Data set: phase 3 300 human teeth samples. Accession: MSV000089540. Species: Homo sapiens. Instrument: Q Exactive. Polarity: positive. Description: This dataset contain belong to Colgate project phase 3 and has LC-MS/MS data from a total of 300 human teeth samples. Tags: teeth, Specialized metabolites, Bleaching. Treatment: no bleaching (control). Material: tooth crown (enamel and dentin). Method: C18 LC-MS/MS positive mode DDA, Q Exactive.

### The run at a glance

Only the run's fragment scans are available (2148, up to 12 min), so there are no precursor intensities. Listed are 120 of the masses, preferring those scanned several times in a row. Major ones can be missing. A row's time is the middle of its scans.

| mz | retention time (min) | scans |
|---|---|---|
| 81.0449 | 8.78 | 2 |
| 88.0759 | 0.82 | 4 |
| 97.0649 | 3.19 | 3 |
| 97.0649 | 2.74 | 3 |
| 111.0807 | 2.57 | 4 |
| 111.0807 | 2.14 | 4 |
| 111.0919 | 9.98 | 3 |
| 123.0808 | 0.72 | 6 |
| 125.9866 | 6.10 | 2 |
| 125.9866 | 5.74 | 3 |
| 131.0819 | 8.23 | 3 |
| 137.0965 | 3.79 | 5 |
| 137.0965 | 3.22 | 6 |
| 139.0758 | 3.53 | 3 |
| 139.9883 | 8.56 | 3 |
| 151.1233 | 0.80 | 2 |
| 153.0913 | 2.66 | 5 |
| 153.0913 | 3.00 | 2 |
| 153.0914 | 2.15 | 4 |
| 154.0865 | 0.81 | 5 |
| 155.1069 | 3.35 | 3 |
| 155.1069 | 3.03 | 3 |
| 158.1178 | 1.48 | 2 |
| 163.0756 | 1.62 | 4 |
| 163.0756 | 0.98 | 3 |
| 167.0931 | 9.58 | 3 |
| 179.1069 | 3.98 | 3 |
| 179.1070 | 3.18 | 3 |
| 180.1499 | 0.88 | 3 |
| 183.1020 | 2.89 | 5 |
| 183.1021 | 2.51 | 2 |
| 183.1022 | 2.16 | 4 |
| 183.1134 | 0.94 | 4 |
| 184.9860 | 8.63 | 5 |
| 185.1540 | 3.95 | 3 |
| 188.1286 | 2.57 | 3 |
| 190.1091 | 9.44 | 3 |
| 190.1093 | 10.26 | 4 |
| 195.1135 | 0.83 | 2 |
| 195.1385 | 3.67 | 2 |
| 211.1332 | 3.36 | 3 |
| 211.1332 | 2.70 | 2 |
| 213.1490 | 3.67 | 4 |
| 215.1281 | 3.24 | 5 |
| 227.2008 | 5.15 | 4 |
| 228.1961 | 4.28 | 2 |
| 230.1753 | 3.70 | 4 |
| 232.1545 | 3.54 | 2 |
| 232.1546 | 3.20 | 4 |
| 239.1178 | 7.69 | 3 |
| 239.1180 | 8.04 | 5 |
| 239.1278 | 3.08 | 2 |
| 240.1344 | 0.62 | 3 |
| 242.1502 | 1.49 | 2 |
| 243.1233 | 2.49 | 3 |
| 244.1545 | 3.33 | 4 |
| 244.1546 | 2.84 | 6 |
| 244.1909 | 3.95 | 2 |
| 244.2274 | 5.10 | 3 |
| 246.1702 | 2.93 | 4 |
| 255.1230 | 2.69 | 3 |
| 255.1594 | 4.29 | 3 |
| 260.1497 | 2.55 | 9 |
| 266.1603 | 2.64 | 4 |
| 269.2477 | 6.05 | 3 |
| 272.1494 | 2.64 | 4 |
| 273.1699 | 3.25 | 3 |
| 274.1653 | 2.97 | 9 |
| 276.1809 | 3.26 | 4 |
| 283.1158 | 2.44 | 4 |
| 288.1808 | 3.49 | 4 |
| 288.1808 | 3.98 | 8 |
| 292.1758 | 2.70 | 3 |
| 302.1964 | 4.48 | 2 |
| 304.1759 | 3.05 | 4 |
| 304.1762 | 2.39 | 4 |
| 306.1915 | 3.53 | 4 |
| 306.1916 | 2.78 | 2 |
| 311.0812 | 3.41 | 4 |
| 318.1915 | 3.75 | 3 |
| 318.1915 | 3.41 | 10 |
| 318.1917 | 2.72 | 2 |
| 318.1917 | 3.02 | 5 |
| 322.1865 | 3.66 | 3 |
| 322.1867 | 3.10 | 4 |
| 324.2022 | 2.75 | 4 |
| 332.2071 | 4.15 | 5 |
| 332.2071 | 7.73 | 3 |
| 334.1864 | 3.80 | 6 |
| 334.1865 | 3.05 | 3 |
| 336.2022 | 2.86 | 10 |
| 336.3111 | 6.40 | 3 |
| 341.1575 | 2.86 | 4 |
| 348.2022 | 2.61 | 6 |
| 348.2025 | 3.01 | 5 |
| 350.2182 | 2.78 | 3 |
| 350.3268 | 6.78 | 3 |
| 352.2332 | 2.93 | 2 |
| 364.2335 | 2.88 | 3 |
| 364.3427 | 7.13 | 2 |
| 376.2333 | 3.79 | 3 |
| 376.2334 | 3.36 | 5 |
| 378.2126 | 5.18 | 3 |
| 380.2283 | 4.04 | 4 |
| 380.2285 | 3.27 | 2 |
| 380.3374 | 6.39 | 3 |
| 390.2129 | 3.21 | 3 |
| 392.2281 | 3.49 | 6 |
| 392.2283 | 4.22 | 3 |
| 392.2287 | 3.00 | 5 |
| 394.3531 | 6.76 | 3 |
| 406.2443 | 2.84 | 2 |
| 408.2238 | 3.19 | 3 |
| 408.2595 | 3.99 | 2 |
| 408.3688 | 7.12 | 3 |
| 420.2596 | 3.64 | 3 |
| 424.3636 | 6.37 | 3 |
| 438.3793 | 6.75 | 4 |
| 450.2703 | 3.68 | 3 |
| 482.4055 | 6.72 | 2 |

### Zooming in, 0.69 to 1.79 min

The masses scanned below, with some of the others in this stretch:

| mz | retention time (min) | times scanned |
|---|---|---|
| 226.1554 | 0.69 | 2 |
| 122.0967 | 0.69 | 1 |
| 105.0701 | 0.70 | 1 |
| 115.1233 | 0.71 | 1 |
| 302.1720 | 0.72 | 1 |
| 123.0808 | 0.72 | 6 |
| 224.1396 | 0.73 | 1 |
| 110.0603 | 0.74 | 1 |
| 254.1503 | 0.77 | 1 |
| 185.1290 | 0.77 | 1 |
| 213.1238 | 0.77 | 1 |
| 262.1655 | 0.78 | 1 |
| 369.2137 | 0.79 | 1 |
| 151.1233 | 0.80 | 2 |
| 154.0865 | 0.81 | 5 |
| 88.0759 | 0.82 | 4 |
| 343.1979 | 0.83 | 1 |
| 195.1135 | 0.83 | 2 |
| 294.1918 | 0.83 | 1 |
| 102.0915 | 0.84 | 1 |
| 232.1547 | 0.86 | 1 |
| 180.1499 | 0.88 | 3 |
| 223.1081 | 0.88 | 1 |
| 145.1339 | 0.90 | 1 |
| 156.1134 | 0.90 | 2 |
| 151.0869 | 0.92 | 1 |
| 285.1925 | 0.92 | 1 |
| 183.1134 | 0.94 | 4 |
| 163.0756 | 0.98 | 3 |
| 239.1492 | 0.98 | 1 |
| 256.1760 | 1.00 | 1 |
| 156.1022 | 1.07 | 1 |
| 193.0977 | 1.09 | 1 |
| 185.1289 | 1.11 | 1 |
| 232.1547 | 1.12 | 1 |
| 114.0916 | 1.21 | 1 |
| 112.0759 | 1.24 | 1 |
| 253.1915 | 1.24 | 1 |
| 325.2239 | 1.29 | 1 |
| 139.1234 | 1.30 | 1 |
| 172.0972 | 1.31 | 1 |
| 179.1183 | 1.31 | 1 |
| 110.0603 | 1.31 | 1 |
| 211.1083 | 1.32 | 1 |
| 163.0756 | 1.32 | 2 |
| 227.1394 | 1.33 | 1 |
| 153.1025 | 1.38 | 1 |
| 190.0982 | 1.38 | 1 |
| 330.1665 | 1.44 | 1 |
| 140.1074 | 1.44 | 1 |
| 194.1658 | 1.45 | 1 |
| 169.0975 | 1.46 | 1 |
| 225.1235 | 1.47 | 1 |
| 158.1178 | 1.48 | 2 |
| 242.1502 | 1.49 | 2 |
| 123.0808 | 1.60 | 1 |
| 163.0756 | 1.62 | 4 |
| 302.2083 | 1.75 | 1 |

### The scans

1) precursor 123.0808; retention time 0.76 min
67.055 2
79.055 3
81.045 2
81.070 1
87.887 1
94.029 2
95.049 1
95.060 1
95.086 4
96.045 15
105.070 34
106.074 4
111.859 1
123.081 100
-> Likely formula C8H10O ([M+H]+, ion C8H11O+). Confidence 0.97.

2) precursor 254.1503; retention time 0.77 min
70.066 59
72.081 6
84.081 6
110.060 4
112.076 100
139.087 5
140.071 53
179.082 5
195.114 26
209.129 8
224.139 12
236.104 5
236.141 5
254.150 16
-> Fragments: 140.071 C7H10NO2+, 112.076 C6H10NO+, 70.066 C4H8N+. Likely formula C12H19N3O3 ([M+H]+, ion C12H20N3O3+). Confidence 0.89.
Structure candidates for C12H19N3O3 [M+H]+, most likely first:
- CC(=O)N1CCCC1C(=O)N1CCCC1C(N)=O (0.49)
- CC=C(NC(=O)C1CCCN1C(C)=O)C(=O)NC (0.03)
- other (0.48)

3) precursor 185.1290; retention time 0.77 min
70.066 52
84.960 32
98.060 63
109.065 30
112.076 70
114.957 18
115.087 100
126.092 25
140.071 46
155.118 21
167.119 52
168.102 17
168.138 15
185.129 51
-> Assigned product ions: 115.087 C5H11N2O+, 112.076 C6H10NO+. Composition C9H17N2O2+; not identified further. Confidence 0.99.

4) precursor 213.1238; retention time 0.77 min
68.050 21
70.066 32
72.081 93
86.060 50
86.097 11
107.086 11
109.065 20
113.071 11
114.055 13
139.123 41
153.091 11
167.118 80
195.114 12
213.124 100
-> Assigned product ions: 167.118 C9H15N2O+, 139.123 C8H15N2+, 86.060 C4H8NO+, 72.081 C4H10N+. Likely formula C10H16N2O3 ([M+H]+, ion C10H17N2O3+). Confidence 0.94. Class: Carboxylic acids and derivatives.

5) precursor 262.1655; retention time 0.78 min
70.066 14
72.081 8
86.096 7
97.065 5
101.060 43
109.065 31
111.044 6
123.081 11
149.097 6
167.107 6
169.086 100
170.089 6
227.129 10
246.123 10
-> Fragments: 169.086 C9H13O3+, 109.065 C7H9O+, 101.060 C5H9O2+. Composition C12H24NO5+; not identified further. Confidence 1.00.

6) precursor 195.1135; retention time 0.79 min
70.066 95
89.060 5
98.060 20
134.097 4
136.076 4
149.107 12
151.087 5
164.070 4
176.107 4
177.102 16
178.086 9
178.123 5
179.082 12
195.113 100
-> Assigned product ions: 98.060 C5H8NO+, 70.066 C4H8N+. Composition C10H15N2O2+; not identified further. Confidence 0.99.

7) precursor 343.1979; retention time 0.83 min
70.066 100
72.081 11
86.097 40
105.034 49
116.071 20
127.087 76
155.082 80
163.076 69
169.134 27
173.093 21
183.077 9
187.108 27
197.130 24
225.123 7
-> Assigned ions: 163.076 C10H11O2+, 155.082 C7H11N2O2+, 127.087 C6H11N2O+, 105.034 C7H5O+, 86.097 C5H12N+, 70.066 C4H8N+. Likely formula C15H26N4O5 ([M+H]+, ion C15H27N4O5+). Confidence 1.00.

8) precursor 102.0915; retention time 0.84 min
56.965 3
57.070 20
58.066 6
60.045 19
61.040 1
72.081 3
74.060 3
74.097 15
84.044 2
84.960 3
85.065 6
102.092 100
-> Fragments: 74.097 C4H12N+, 60.045 C2H6NO+, 58.066 C3H8N+, 57.070 C4H9+. Composition C5H12NO+; not identified further. Confidence 1.00.

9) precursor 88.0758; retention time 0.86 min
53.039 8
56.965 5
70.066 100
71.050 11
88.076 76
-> Fragments: 71.050 C4H7O+, 70.066 C4H8N+, 53.039 C4H5+. Likely formula C4H9NO ([M+H]+, ion C4H10NO+). Confidence 0.95.
Structure candidates for C4H9NO [M+H]+, most likely first:
- 3-iminobutan-2-ol, CC(=N)C(C)O (0.12)
- 4-iminobutan-2-ol, CC(O)CC=N (0.08)
- 4-iminobutan-1-ol, N=CCCCO (0.05)
- other (0.75)

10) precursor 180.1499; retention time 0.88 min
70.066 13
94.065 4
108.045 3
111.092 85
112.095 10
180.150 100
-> Composition C10H18N3+; not identified further. Confidence 0.99.

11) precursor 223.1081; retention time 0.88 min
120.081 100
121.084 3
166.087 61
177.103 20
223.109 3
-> Fragment formulas: 177.103 C10H13N2O+, 166.087 C9H12NO2+, 120.081 C8H10N+. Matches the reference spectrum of Glycyl-L-phenylalanine. Formula C11H14N2O3, ion [M+H]+, structure NCC(=O)NC(Cc1ccccc1)C(=O)O. Class: Organic acids and derivatives > Carboxylic acids and derivatives.

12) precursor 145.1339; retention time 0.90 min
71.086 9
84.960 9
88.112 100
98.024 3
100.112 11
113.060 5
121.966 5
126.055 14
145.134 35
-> Assigned product ions: 100.112 C6H14N+, 88.112 C5H14N+. Likely formula C7H16N2O ([M+H]+, ion C7H17N2O+). Confidence 0.95.

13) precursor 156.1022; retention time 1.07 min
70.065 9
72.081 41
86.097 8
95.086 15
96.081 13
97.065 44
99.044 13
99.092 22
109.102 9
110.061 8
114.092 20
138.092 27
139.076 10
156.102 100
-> Peaks explained: 138.092 C8H12NO+, 114.092 C6H12NO+, 97.065 C6H9O+, 72.081 C4H10N+. Likely formula C8H13NO2 ([M+H]+, ion C8H14NO2+). Confidence 0.86.

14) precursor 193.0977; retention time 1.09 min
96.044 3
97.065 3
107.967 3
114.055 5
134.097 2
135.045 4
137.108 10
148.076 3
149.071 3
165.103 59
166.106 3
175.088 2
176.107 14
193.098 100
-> Tentative composition C10H13N2O2+. Confidence 0.86.
Structure candidates, most likely first:
- O=C1C2CCCN2C(=O)C2=CCCN12 as [M+H]+ (in silico) (0.13)
- Pelopurin A, O=C1C2CCCN2C(=O)C2(O)CCCN12 as [M+H-H2O]+ (0.04)
- other (0.83)

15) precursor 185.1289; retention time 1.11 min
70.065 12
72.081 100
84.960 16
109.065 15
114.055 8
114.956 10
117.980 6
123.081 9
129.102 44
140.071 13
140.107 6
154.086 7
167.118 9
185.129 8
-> Assigned product ions: 129.102 C6H13N2O+, 72.081 C4H10N+. Composition C9H17N2O2+; not identified further. Confidence 0.99.

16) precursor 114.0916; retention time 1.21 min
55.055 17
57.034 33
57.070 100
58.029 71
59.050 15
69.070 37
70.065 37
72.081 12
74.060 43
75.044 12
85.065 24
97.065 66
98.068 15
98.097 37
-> Peaks explained: 97.065 C6H9O+, 74.060 C3H8NO+, 70.065 C4H8N+, 69.070 C5H9+, 58.029 C2H4NO+, 57.070 C4H9+. Composition C6H12NO+; not identified further. Confidence 1.00.

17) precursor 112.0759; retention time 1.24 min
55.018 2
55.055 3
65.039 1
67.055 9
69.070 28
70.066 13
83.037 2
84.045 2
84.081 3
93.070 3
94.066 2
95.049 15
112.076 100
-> Fragments: 95.049 C6H7O+, 69.070 C5H9+. Composition C6H10NO+; not identified further. Confidence 1.00.

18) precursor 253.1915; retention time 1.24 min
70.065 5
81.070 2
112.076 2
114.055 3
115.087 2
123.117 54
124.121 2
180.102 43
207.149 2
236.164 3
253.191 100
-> Peaks explained: 180.102 C10H14NO2+, 123.117 C9H15+. Likely formula C14H24N2O2 ([M+H]+, ion C14H25N2O2+). Confidence 0.88.
Structure candidates for C14H24N2O2 [M+H]+, most likely first:
- 1-(2,2,6,6-tetramethylpiperidin-4-yl)piperidine-2,6-dione, CC1(C)CC(N2C(=O)CCCC2=O)CC(C)(C)N1 (0.13)
- CC1CC(=O)N(C2CC(C)(C)NC(C)(C)C2)C1=O (0.12)
- other (0.75)

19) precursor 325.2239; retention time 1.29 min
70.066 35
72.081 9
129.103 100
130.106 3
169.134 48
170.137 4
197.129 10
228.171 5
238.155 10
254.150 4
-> Assigned product ions: 238.155 C12H20N3O2+, 169.134 C9H17N2O+, 129.103 C6H13N2O+, 70.066 C4H8N+. Likely formula C16H28N4O3 ([M+H]+, ion C16H29N4O3+). Confidence 0.97. Class: Carboxylic acids and derivatives.
Structure candidates for C16H28N4O3 [M+H]+, most likely first:
- CC(C)C(NC(=O)C1CCCN1)C(=O)NCC(=O)N1CCCC1 (in silico) (0.15)
- other (0.85)

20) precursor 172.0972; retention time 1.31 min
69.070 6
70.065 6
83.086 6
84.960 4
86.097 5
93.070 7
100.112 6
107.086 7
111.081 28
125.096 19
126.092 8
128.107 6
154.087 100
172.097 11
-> Fragment formulas: 154.087 C8H12NO2+, 126.092 C7H12NO+, 111.081 C7H11O+. Likely formula C8H13NO3 ([M+H]+, ion C8H14NO3+). Confidence 0.98.

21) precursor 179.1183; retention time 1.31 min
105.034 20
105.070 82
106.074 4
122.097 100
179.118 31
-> Fragments: 122.097 C8H12N+, 105.070 C8H9+, 105.034 C7H5O+. Composition C10H15N2O+; not identified further. Confidence 1.00.

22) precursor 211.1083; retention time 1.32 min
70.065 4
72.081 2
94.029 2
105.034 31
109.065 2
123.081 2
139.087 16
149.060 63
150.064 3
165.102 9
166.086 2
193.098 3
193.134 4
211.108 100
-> Assigned ions: 149.060 C9H9O2+, 105.034 C7H5O+. Likely formula C10H14N2O3 ([M+H]+, ion C10H15N2O3+). Confidence 0.76.
Structure candidates for C10H14N2O3 [M+H]+, most likely first:
- Cyclic-Pro-hyp, O=C1C2CC(O)CN2C(=O)C2CCCN12 (0.04)
- 3-methyl-2-(1H-pyrrole-2-carbonylamino)butanoic acid, CC(C)C(NC(=O)c1ccc[nH]1)C(=O)O (0.04)
- Pelopurin A, O=C1C2CCCN2C(=O)C2(O)CCCN12 (0.03)
- other (0.89)

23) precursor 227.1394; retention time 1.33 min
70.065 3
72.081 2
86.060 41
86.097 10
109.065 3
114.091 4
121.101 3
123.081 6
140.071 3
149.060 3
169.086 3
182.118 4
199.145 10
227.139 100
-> Fragments: 199.145 C10H19N2O2+, 86.097 C5H12N+, 86.060 C4H8NO+. Level 3: C11H18N2O3 | [M+H]+ | cyclo(L-Leu-L-4-Hyp) or isomer | CC(C)CC1NC(=O)C2CC(O)CN2C1=O

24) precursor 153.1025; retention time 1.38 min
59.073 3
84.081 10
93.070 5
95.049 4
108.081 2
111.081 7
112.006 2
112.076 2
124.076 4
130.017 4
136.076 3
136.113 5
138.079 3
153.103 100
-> Composition C8H13N2O+; not identified further. Confidence 0.97.

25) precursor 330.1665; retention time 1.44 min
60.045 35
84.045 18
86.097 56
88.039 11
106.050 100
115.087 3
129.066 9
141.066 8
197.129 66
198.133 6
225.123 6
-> Peaks explained: 197.129 C10H17N2O2+, 106.050 C3H8NO3+, 88.039 C3H6NO2+, 86.097 C5H12N+, 84.045 C4H6NO+, 60.045 C2H6NO+. Composition C14H24N3O6+; not identified further. Confidence 1.00. Class: Carboxylic acids and derivatives.
Structure candidates, most likely first:
- Glu-Leu-Ser, CC(C)CC(NC(=O)C(N)CCC(=O)O)C(=O)NC(CO)C(=O)O as [M+H-H2O]+ (0.12)
- CC(C)CC(NC(=O)C1CCC(=O)N1)C(=O)NC(CO)C(=O)O as [M+H]+ (in silico) (0.07)
- Glu-Ile-Ser, CCC(C)C(NC(=O)C(N)CCC(=O)O)C(=O)NC(CO)C(=O)O as [M+H-H2O]+ (0.04)
- other (0.77)

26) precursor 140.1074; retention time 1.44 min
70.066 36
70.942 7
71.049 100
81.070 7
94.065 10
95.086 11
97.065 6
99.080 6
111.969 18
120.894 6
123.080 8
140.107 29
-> Fragments: 71.049 C4H7O+, 70.066 C4H8N+. Composition C8H14NO+; not identified further. Confidence 0.96.

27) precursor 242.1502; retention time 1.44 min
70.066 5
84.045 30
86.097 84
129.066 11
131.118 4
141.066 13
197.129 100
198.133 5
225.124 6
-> Precursor loses CH3NO to 197.129. Assigned ions: 197.129 C10H17N2O2+, 141.066 C6H9N2O2+, 86.097 C5H12N+, 84.045 C4H6NO+. [M+H]+ of C11H19N3O3; a weak lead is CC(C)CC1NC(=O)C(CCC(N)=O)NC1=O or something close to it. Confidence 0.51. Class: Carboxylic acids and derivatives.

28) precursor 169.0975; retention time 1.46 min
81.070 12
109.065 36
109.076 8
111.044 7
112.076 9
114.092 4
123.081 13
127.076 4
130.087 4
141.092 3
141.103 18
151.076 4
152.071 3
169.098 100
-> Assigned ions: 141.103 C7H13N2O+, 109.065 C7H9O+, 81.070 C6H9+. Composition C8H13N2O2+; not identified further. Confidence 1.00.

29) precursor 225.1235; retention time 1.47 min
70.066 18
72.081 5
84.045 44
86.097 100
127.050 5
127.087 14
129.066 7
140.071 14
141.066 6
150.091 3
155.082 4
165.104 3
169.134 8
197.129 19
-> Comes out with scan 27, and together they fit one molecule, C11H19N3O3, as [M+H]+ there and [M+H-NH3]+ here. That would make the ion C11H17N2O3+.

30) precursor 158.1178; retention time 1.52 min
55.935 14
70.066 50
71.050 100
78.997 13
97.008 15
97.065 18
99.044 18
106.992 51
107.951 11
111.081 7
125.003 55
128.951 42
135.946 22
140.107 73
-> Fragment formulas: 140.107 C8H14NO+, 97.065 C6H9O+, 71.050 C4H7O+, 70.066 C4H8N+. Composition C8H16NO2+; not identified further. Confidence 1.00.

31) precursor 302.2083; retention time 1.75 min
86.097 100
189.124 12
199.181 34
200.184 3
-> Assigned product ions: 199.181 C11H23N2O+, 189.124 C8H17N2O3+, 86.097 C5H12N+. Likely formula C14H27N3O4 ([M+H]+, ion C14H28N3O4+). Confidence 0.94.

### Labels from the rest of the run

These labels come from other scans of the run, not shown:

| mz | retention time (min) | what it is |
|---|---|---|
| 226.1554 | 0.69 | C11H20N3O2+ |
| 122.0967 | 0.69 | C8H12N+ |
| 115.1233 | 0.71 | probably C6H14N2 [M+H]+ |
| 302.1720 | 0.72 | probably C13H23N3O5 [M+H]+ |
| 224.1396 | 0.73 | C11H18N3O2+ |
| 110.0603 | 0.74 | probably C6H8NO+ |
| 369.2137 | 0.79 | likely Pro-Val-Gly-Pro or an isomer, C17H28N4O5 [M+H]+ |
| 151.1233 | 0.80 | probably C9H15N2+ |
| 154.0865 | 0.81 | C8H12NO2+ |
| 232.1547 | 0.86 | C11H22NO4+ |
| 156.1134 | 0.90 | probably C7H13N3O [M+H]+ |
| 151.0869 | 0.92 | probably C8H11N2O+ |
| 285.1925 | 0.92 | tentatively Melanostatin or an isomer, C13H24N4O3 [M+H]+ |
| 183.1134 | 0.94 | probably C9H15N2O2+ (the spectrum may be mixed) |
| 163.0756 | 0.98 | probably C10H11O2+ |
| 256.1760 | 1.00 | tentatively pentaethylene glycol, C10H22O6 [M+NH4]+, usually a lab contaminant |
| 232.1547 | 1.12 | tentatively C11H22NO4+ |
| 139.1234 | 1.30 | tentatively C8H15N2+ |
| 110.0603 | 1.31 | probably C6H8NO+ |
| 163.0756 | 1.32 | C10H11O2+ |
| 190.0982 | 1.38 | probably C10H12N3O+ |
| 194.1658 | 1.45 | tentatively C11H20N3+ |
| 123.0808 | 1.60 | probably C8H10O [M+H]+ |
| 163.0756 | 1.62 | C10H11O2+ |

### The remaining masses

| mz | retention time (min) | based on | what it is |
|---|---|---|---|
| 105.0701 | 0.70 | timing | probably [M+H-H2O]+ of the molecule that gives 123.0808 (C8H10O) |
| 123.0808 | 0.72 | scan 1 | probably C8H10O [M+H]+ |
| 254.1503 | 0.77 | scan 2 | probably C12H19N3O3 [M+H]+ |
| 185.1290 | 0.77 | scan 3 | C9H17N2O2+ |
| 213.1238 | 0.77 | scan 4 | probably C10H16N2O3 [M+H]+ |
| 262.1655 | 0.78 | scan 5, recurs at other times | C12H24NO5+ (perhaps background, or a peak's tail) |
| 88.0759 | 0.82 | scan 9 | probably C4H9NO [M+H]+ |
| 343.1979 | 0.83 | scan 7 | probably C15H26N4O5 [M+H]+ |
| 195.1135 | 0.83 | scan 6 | C10H15N2O2+ |
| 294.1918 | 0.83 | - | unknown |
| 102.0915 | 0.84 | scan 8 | C5H12NO+ |
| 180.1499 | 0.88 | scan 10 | C10H18N3+ |
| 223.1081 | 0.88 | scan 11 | putatively Glycyl-L-phenylalanine, C11H14N2O3 [M+H]+ |
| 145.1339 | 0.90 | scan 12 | probably C7H16N2O [M+H]+ |
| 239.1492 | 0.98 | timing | probably [M+H]+ of the molecule that gives 256.1760 (tentatively pentaethylene glycol), usually a lab contaminant |
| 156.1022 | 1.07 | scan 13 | probably C8H13NO2 [M+H]+ |
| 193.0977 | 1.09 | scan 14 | tentatively C10H13N2O2+ |
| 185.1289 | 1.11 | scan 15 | C9H17N2O2+ |
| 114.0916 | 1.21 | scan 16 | C6H12NO+ |
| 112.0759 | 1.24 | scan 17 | C6H10NO+ |
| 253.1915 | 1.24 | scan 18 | probably C14H24N2O2 [M+H]+ |
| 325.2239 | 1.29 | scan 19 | probably C16H28N4O3 [M+H]+ |
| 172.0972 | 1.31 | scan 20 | probably C8H13NO3 [M+H]+ |
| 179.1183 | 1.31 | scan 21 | C10H15N2O+ |
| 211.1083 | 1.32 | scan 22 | probably C10H14N2O3 [M+H]+ |
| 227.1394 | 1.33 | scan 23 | tentatively cyclo(L-Leu-L-4-Hyp) or an isomer, C11H18N2O3 [M+H]+ |
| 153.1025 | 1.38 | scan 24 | C8H13N2O+ |
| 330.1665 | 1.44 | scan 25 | C14H24N3O6+ |
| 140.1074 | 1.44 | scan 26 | C8H14NO+ |
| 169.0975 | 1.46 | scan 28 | C8H13N2O2+ |
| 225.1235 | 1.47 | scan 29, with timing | probably [M+H-NH3]+ of the molecule that gives 242.1502 (tentatively CC(C)CC1NC(=O)C(CCC(N)=O)NC1=O or an isomer) |
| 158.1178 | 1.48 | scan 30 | C8H16NO2+ |
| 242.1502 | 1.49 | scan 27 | tentatively CC(C)CC1NC(=O)C(CCC(N)=O)NC1=O or an isomer, C11H19N3O3 [M+H]+ |
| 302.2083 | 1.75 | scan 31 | probably C14H27N3O4 [M+H]+ |

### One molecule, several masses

- At 0.72 min, 2 masses probably come from one molecule, C8H10O: 123.0808 [M+H]+ and 105.0701 [M+H-H2O]+.
- At 1.00 min, 2 masses probably come from one molecule, tentatively pentaethylene glycol (C10H22O6), usually a lab contaminant: 256.1760 [M+NH4]+ and 239.1492 [M+H]+.
- At 1.49 min, 2 masses probably come from one molecule, tentatively CC(C)CC1NC(=O)C(CCC(N)=O)NC1=O or an isomer (C11H19N3O3): 242.1502 [M+H]+ and 225.1235 [M+H-NH3]+.